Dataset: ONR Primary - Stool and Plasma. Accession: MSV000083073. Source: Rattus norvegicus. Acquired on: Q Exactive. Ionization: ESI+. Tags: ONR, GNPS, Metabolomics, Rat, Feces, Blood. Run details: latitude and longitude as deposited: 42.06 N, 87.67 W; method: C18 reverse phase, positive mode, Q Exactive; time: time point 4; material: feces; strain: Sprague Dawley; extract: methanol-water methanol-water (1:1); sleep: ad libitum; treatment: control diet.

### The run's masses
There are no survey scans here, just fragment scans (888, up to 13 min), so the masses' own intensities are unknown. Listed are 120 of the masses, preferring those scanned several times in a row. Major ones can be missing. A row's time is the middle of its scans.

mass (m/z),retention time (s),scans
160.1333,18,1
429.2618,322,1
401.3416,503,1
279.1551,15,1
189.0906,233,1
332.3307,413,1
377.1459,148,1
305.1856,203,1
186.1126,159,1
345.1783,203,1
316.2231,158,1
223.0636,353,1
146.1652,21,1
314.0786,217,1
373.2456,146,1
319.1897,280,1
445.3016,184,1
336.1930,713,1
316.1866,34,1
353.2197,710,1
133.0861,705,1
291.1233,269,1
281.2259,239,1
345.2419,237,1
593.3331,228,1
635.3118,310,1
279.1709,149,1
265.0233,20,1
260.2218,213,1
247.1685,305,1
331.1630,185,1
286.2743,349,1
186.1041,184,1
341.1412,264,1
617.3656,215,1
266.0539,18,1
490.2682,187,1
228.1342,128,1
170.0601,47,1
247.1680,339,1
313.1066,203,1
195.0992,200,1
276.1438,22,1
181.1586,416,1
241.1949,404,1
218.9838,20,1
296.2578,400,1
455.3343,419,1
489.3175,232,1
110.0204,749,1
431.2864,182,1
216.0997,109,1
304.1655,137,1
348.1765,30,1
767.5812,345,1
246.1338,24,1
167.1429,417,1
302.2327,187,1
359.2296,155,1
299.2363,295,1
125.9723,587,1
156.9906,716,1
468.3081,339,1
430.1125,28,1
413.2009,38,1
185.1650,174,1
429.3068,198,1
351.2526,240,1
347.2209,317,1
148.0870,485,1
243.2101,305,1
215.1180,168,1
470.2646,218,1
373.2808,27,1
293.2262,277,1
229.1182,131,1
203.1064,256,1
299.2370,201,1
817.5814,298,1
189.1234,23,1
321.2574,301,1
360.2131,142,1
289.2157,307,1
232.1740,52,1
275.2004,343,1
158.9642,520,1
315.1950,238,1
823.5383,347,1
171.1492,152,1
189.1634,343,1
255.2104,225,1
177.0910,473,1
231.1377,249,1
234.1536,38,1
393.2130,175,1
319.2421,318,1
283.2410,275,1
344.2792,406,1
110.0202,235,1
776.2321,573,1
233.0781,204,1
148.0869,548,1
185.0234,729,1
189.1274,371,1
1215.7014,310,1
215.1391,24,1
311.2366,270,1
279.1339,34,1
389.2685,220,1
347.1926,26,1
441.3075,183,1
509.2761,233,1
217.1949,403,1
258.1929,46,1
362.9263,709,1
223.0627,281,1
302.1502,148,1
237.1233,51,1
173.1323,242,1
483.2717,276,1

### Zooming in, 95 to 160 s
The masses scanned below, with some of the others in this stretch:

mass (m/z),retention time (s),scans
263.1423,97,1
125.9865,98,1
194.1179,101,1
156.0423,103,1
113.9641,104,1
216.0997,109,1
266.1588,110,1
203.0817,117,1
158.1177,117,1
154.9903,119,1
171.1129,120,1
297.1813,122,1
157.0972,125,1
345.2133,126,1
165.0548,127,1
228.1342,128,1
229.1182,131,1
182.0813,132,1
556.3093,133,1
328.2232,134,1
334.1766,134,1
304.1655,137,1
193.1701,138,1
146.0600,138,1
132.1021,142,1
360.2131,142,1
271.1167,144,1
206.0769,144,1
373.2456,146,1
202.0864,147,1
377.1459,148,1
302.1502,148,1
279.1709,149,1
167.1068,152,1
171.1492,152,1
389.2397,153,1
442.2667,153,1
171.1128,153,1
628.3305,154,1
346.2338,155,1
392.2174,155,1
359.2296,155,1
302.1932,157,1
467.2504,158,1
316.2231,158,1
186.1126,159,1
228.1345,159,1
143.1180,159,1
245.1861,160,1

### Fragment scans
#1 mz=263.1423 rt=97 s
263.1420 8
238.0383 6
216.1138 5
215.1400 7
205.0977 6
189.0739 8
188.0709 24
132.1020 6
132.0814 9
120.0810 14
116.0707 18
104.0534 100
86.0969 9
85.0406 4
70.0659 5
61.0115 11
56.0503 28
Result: Likely formula C11H22N2O3S ([M+H]+, ion C11H23N2O3S+). Estimated probability 0.94.
Peak assignments: 56.0503 = C3H6N+ | 61.0115 = C2H5S+ | 70.0659 = C4H8N+ (loss of C7H15NO3S) | 86.0969 = C5H12N+ (loss of C6H11NO3S) | 104.0534 = C4H10NS+ (loss of C7H13NO3) | 116.0707 = C5H10NO2+ (loss of C6H13NOS) | 120.0810 = C8H10N+ | 132.0814 = C9H10N+ | 132.1020 = C6H14NO2+ (loss of C5H9NOS) | 215.1400 = C10H19N2O3+ (loss of CH4S) | 263.1420 = C11H23N2O3S+ (precursor)

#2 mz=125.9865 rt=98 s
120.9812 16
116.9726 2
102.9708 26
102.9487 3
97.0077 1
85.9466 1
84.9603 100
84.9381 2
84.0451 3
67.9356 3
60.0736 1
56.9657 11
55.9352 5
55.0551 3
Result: Reads as calcium adduct ion (CaC3H4NO2+). Estimated probability 0.65.

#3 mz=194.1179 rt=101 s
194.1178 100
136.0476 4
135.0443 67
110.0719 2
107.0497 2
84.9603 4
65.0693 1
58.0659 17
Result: [M]+ of C11H16NO2; best candidate, uncertain: (4-carboxyphenyl)methyl-trimethylazanium, C[N+](C)(C)Cc1ccc(C(=O)O)cc1. Estimated probability 0.57.
Chance of each structure for C11H16NO2 [M]+: (4-carboxyphenyl)methyl-trimethylazanium, C[N+](C)(C)Cc1ccc(C(=O)O)cc1: 57% | (3-carboxyphenyl)methyl-trimethylazanium, C[N+](C)(C)Cc1cccc(C(=O)O)c1: 6% | none of these: 37%
Peak assignments: 58.0659 = C3H8N+ (loss of C8H8O2) | 135.0443 = C8H7O2+ (loss of C3H9N) | 194.1178 = C11H16NO2+ (precursor)

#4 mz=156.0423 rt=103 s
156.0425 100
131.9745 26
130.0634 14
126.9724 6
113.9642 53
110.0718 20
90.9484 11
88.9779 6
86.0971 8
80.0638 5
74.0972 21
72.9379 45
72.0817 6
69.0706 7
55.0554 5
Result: No confident match or formula.

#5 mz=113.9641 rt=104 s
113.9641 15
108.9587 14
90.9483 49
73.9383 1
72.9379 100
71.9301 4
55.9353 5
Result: Reads as iron adduct ion (FeC2H4NO+). Estimated probability 0.97.

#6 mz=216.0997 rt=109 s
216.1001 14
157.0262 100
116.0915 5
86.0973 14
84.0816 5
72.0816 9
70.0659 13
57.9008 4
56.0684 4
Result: Likely formula C11H15NO2 ([M+Na]+, ion C11H15NNaO2+). This scan alone may not settle the call. Estimated probability 0.72.
Peak assignments: 70.0659 = C4H8N+ (loss of C7H7NaO2) | 72.0816 = C4H10N+ (loss of C7H5NaO2) | 84.0816 = C5H10N+ (loss of C6H5NaO2) | 86.0973 = C5H12N+ (loss of C6H3NaO2) | 157.0262 = C8H6NaO2+ (loss of C3H9N) | 216.1001 = C11H15NNaO2+ (precursor)

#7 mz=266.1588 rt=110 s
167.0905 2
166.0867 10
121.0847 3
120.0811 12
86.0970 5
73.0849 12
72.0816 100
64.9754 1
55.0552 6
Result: [M+H]+ of C14H20N2O3; a weak lead is Valylphenylalanine, CC(C)C(N)C(=O)NC(Cc1ccccc1)C(=O)O or something close to it. The selected precursor is its M+1 isotope peak. Estimated probability 0.51.

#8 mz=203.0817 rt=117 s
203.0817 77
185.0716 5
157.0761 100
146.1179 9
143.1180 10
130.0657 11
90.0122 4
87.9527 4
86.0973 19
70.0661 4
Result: Likely formula C11H10N2O2 ([M+H]+, ion C11H11N2O2+). This scan alone may not settle the call. Estimated probability 0.82.
Peak assignments: 130.0657 = C9H8N+ (loss of C2H3NO2) | 157.0761 = C10H9N2+ (loss of CH2O2) | 185.0716 = C11H9N2O+ (loss of H2O) | 203.0817 = C11H11N2O2+ (precursor)

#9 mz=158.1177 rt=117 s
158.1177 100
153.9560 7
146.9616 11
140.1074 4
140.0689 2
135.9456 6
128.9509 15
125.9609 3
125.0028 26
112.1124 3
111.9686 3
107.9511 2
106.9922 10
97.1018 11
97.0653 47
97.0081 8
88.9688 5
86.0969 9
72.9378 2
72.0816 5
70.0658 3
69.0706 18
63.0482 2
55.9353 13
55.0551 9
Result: Likely formula C8H15NO2 ([M+H]+, ion C8H16NO2+).

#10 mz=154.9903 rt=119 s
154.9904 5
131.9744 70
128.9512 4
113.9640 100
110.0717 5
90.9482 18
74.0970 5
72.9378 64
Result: Reads as inorganic or metal-containing ion. Estimated probability 0.80.

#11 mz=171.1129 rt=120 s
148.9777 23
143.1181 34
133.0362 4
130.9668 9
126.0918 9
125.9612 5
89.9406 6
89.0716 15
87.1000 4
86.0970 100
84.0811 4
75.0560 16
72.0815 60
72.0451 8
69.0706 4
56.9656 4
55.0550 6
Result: Likely formula C8H14N2O2 ([M+H]+, ion C8H15N2O2+). Estimated probability 0.72.
Chance of each structure for C8H14N2O2 [M+H]+: 2-methyl-5-propan-2-yl-2,5-dihydropyrazine-3,6-diol, CC1N=C(O)C(C(C)C)N=C1O: 10% | 3-(2-methylpropyl)piperazine-2,5-dione, CC(C)CC1NC(=O)CNC1=O: 4% | none of these: 86%
Peak assignments: 55.0550 = C4H7+ (loss of C4H8N2O2) | 69.0706 = C5H9+ (loss of C3H6N2O2) | 72.0451 = C3H6NO+ (loss of C5H9NO) | 72.0815 = C4H10N+ (loss of C4H5NO2) | 75.0560 = C2H7N2O+ (loss of C6H8O) | 84.0811 = C5H10N+ (loss of C3H5NO2) | 86.0970 = C5H12N+ (loss of C3H3NO2) | 89.0716 = C3H9N2O+ (loss of C5H6O) | 126.0918 = C7H12NO+ (loss of CH3NO) | 143.1181 = C7H15N2O+ (loss of CO)

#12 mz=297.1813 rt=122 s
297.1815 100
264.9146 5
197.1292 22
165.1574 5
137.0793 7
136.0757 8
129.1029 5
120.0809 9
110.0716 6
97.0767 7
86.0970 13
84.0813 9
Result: Tentative composition C15H25N2O4+. This scan alone may not settle the call. Estimated probability 0.78.
Peak assignments: 84.0813 = C5H10N+ | 86.0970 = C5H12N+ | 97.0767 = C5H9N2+ | 120.0809 = C8H10N+ (loss of C7H15NO4) | 129.1029 = C6H13N2O+ (loss of C9H12O3) | 136.0757 = C8H10NO+ (loss of C7H15NO3) | 197.1292 = C10H17N2O2+ (loss of C5H8O2) | 297.1815 = C15H25N2O4+ (precursor)

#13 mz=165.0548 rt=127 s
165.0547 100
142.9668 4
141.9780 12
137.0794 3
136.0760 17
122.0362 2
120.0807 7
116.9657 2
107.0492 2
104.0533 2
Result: Fragments with one fitting formula: 107.0492 C7H7O+.

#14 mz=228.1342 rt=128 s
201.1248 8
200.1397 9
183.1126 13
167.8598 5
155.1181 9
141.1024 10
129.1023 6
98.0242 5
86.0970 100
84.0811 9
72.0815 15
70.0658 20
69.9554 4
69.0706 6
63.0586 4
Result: The ion is C10H18N3O3+. This ion alone may not settle the call. Estimated probability 0.96.
Peak assignments: 69.0706 = C5H9+ (loss of C5H9N3O3) | 70.0658 = C4H8N+ (loss of C6H10N2O3) | 72.0815 = C4H10N+ (loss of C6H8N2O3) | 84.0811 = C5H10N+ (loss of C5H8N2O3) | 86.0970 = C5H12N+ (loss of C5H6N2O3) | 98.0242 = C4H4NO2+ (loss of C6H14N2O) | 129.1023 = C6H13N2O+ (loss of C4H5NO2) | 141.1024 = C7H13N2O+ (loss of C3H5NO2) | 155.1181 = C8H15N2O+ (loss of C2H3NO2) | 183.1126 = C9H15N2O2+ (loss of CH3NO) | 200.1397 = C9H18N3O2+ (loss of CO)

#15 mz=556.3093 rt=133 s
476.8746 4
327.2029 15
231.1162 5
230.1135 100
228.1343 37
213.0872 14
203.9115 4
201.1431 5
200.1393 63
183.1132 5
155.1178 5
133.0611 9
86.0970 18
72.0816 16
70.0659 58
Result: Likely formula C24H41N7O8 ([M+H]+, ion C24H42N7O8+). Estimated probability 0.96.
Chance of each structure for C24H41N7O8 [M+H]+: CCC(C)C(NC(=O)C(N)CC(N)=O)C(=O)NC(C(=O)N1CCCC1C(=O)NC(CC(N)=O)C(=O)O)C(C)C (in silico): 12% | CC(C)CC(NC(=O)C(N)CC(N)=O)C(=O)NC(C(=O)N1CCCC1C(=O)NC(CC(N)=O)C(=O)O)C(C)C (in silico): 3% | none of these: 85%
Peak assignments: 70.0659 = C4H8N+ | 72.0816 = C4H10N+ | 86.0970 = C5H12N+ | 133.0611 = C4H9N2O3+ | 155.1178 = C8H15N2O+ | 183.1132 = C9H15N2O2+ | 200.1393 = C9H18N3O2+ | 213.0872 = C9H13N2O4+ | 228.1343 = C10H18N3O3+ | 230.1135 = C9H16N3O4+

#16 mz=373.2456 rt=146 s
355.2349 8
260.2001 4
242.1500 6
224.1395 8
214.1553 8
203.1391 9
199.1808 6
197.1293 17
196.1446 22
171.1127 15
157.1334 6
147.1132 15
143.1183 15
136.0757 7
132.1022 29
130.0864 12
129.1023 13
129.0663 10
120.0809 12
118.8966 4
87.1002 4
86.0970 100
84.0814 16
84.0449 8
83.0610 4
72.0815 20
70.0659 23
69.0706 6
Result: Likely formula C17H32N4O5 ([M+H]+, ion C17H33N4O5+). Estimated probability 0.94.
Peak assignments: 69.0706 = C5H9+ | 70.0659 = C4H8N+ | 72.0815 = C4H10N+ | 83.0610 = C4H7N2+ | 84.0449 = C4H6NO+ | 84.0814 = C5H10N+ | 86.0970 = C5H12N+ | 120.0809 = C8H10N+ | 129.0663 = C5H9N2O2+ | 129.1023 = C6H13N2O+ | 130.0864 = C6H12NO2+ | 132.1022 = C6H14NO2+ | 136.0757 = C8H10NO+ | 143.1183 = C7H15N2O+ | 147.1132 = C6H15N2O2+ | 157.1334 = C8H17N2O+ | 171.1127 = C8H15N2O2+ | 196.1446 = C10H18N3O+ (loss of C7H15NO4) | 197.1293 = C10H17N2O2+ (loss of C7H16N2O3) | 199.1808 = C11H23N2O+ (loss of C6H10N2O4) | 203.1391 = C9H19N2O3+ (loss of C8H14N2O2) | 214.1553 = C10H20N3O2+ (loss of C7H13NO3) | 224.1395 = C11H18N3O2+ (loss of C6H15NO3) | 242.1500 = C11H20N3O3+ (loss of C6H13NO2) | 355.2349 = C17H31N4O4+ (loss of H2O)

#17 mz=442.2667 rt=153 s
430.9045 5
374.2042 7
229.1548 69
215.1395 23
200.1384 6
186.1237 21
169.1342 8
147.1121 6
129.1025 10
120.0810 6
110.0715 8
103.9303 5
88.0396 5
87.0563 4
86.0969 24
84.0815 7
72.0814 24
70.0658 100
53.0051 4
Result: Likely formula C20H35N5O6 ([M+H]+, ion C20H36N5O6+). Estimated probability 0.97.
Chance of each structure for C20H35N5O6 [M+H]+: CCC(C)C(NC(=O)C1CCCN1C(=O)C(NC(=O)C(N)CC(N)=O)C(C)C)C(=O)O (in silico): 10% | CC(C)CC(NC(=O)C1CCCN1C(=O)C(NC(=O)C(N)CC(N)=O)C(C)C)C(=O)O (in silico): 5% | none of these: 85%
Peak assignments: 70.0658 = C4H8N+ | 72.0814 = C4H10N+ | 84.0815 = C5H10N+ | 86.0969 = C5H12N+ | 87.0563 = C3H7N2O+ | 88.0396 = C3H6NO2+ | 110.0715 = C5H8N3+ | 120.0810 = C8H10N+ | 129.1025 = C6H13N2O+ | 169.1342 = C9H17N2O+ | 186.1237 = C8H16N3O2+ | 215.1395 = C10H19N2O3+ | 229.1548 = C11H21N2O3+ | 374.2042 = C15H28N5O6+ (loss of C5H8)

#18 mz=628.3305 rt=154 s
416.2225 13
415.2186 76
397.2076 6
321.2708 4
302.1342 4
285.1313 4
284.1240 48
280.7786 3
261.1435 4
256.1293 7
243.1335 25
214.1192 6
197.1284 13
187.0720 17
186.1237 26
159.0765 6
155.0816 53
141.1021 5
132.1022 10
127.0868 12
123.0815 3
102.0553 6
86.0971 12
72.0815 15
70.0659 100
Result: Likely formula C27H45N7O10 ([M+H]+, ion C27H46N7O10+). Estimated probability 0.93. Class: Carboxylic acids and derivatives.
Peak assignments: 70.0659 = C4H8N+ | 72.0815 = C4H10N+ | 86.0971 = C5H12N+ | 102.0553 = C4H8NO2+ | 127.0868 = C6H11N2O+ | 132.1022 = C6H14NO2+ | 141.1021 = C7H13N2O+ | 155.0816 = C7H11N2O2+ | 159.0765 = C6H11N2O3+ | 186.1237 = C8H16N3O2+ | 197.1284 = C10H17N2O2+ | 214.1192 = C9H16N3O3+ | 243.1335 = C11H19N2O4+ | 256.1293 = C11H18N3O4+ | 284.1240 = C12H18N3O5+ | 415.2186 = C18H31N4O7+

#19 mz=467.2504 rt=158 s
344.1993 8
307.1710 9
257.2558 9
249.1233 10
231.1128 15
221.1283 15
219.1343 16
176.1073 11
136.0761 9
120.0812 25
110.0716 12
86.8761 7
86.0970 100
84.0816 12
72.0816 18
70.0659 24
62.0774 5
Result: Likely formula C22H34N4O7 ([M+H]+, ion C22H35N4O7+). Estimated probability 0.97. Class: Polypeptides.
Chance of each structure for C22H34N4O7 [M+H]+: CCC(C)C(NC(=O)C(NC(=O)C(N)Cc1ccccc1)C(C)O)C(=O)NC(CO)C(=O)O (in silico): 15% | none of these: 85%
Peak assignments: 70.0659 = C4H8N+ | 72.0816 = C4H10N+ | 84.0816 = C5H10N+ | 86.0970 = C5H12N+ | 110.0716 = C5H8N3+ | 120.0812 = C8H10N+ | 136.0761 = C8H10NO+ | 176.1073 = C11H14NO+ | 219.1343 = C9H19N2O4+ | 221.1283 = C12H17N2O2+ | 231.1128 = C13H15N2O2+ | 249.1233 = C13H17N2O3+

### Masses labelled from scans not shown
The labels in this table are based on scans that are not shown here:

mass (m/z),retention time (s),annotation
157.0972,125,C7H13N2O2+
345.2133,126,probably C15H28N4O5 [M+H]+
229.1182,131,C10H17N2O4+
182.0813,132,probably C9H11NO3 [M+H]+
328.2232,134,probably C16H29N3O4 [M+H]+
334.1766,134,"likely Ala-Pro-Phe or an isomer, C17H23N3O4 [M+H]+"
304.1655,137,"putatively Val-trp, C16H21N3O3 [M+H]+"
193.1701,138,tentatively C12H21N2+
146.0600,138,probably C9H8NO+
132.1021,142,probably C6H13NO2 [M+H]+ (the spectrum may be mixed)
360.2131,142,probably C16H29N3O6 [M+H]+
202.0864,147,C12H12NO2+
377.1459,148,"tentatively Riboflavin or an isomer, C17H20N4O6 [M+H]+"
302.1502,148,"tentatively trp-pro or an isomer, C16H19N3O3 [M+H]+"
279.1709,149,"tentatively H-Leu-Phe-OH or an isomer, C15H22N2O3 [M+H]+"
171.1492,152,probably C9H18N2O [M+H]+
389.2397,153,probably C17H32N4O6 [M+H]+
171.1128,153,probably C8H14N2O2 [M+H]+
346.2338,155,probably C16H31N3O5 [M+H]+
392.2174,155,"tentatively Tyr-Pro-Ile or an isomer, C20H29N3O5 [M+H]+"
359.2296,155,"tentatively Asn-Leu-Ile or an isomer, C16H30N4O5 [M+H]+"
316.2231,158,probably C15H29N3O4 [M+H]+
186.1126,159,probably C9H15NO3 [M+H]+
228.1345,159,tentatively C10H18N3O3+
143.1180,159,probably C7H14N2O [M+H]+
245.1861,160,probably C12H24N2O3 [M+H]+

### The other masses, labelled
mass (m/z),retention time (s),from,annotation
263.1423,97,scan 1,probably C11H22N2O3S [M+H]+
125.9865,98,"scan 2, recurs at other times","probably a calcium adduct ion (perhaps background, or a peak's tail)"
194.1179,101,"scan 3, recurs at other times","tentatively (4-carboxyphenyl)methyl-trimethylazanium, C11H16NO2 [M]+, usually a lab contaminant (perhaps background, or a peak's tail)"
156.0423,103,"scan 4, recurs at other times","unassigned (perhaps background, or a peak's tail)"
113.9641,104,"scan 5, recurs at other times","probably an iron adduct ion (perhaps background, or a peak's tail)"
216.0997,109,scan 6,probably C11H15NO2 [M+Na]+
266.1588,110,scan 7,perhaps an isotope peak of C14H21N2O3+
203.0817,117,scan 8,probably C11H10N2O2 [M+H]+
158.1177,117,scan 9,probably C8H15NO2 [M+H]+
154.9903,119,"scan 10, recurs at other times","probably an inorganic or metal-containing ion (perhaps background, or a peak's tail)"
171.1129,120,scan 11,probably C8H14N2O2 [M+H]+
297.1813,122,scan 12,tentatively C15H25N2O4+
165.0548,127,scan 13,unassigned
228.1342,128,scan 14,probably C10H18N3O3+
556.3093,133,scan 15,probably C24H41N7O8 [M+H]+
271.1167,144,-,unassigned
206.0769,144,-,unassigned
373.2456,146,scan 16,probably C17H32N4O5 [M+H]+
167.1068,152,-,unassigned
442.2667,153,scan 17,probably C20H35N5O6 [M+H]+
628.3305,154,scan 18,probably C27H45N7O10 [M+H]+
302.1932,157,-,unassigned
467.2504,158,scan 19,probably C22H34N4O7 [M+H]+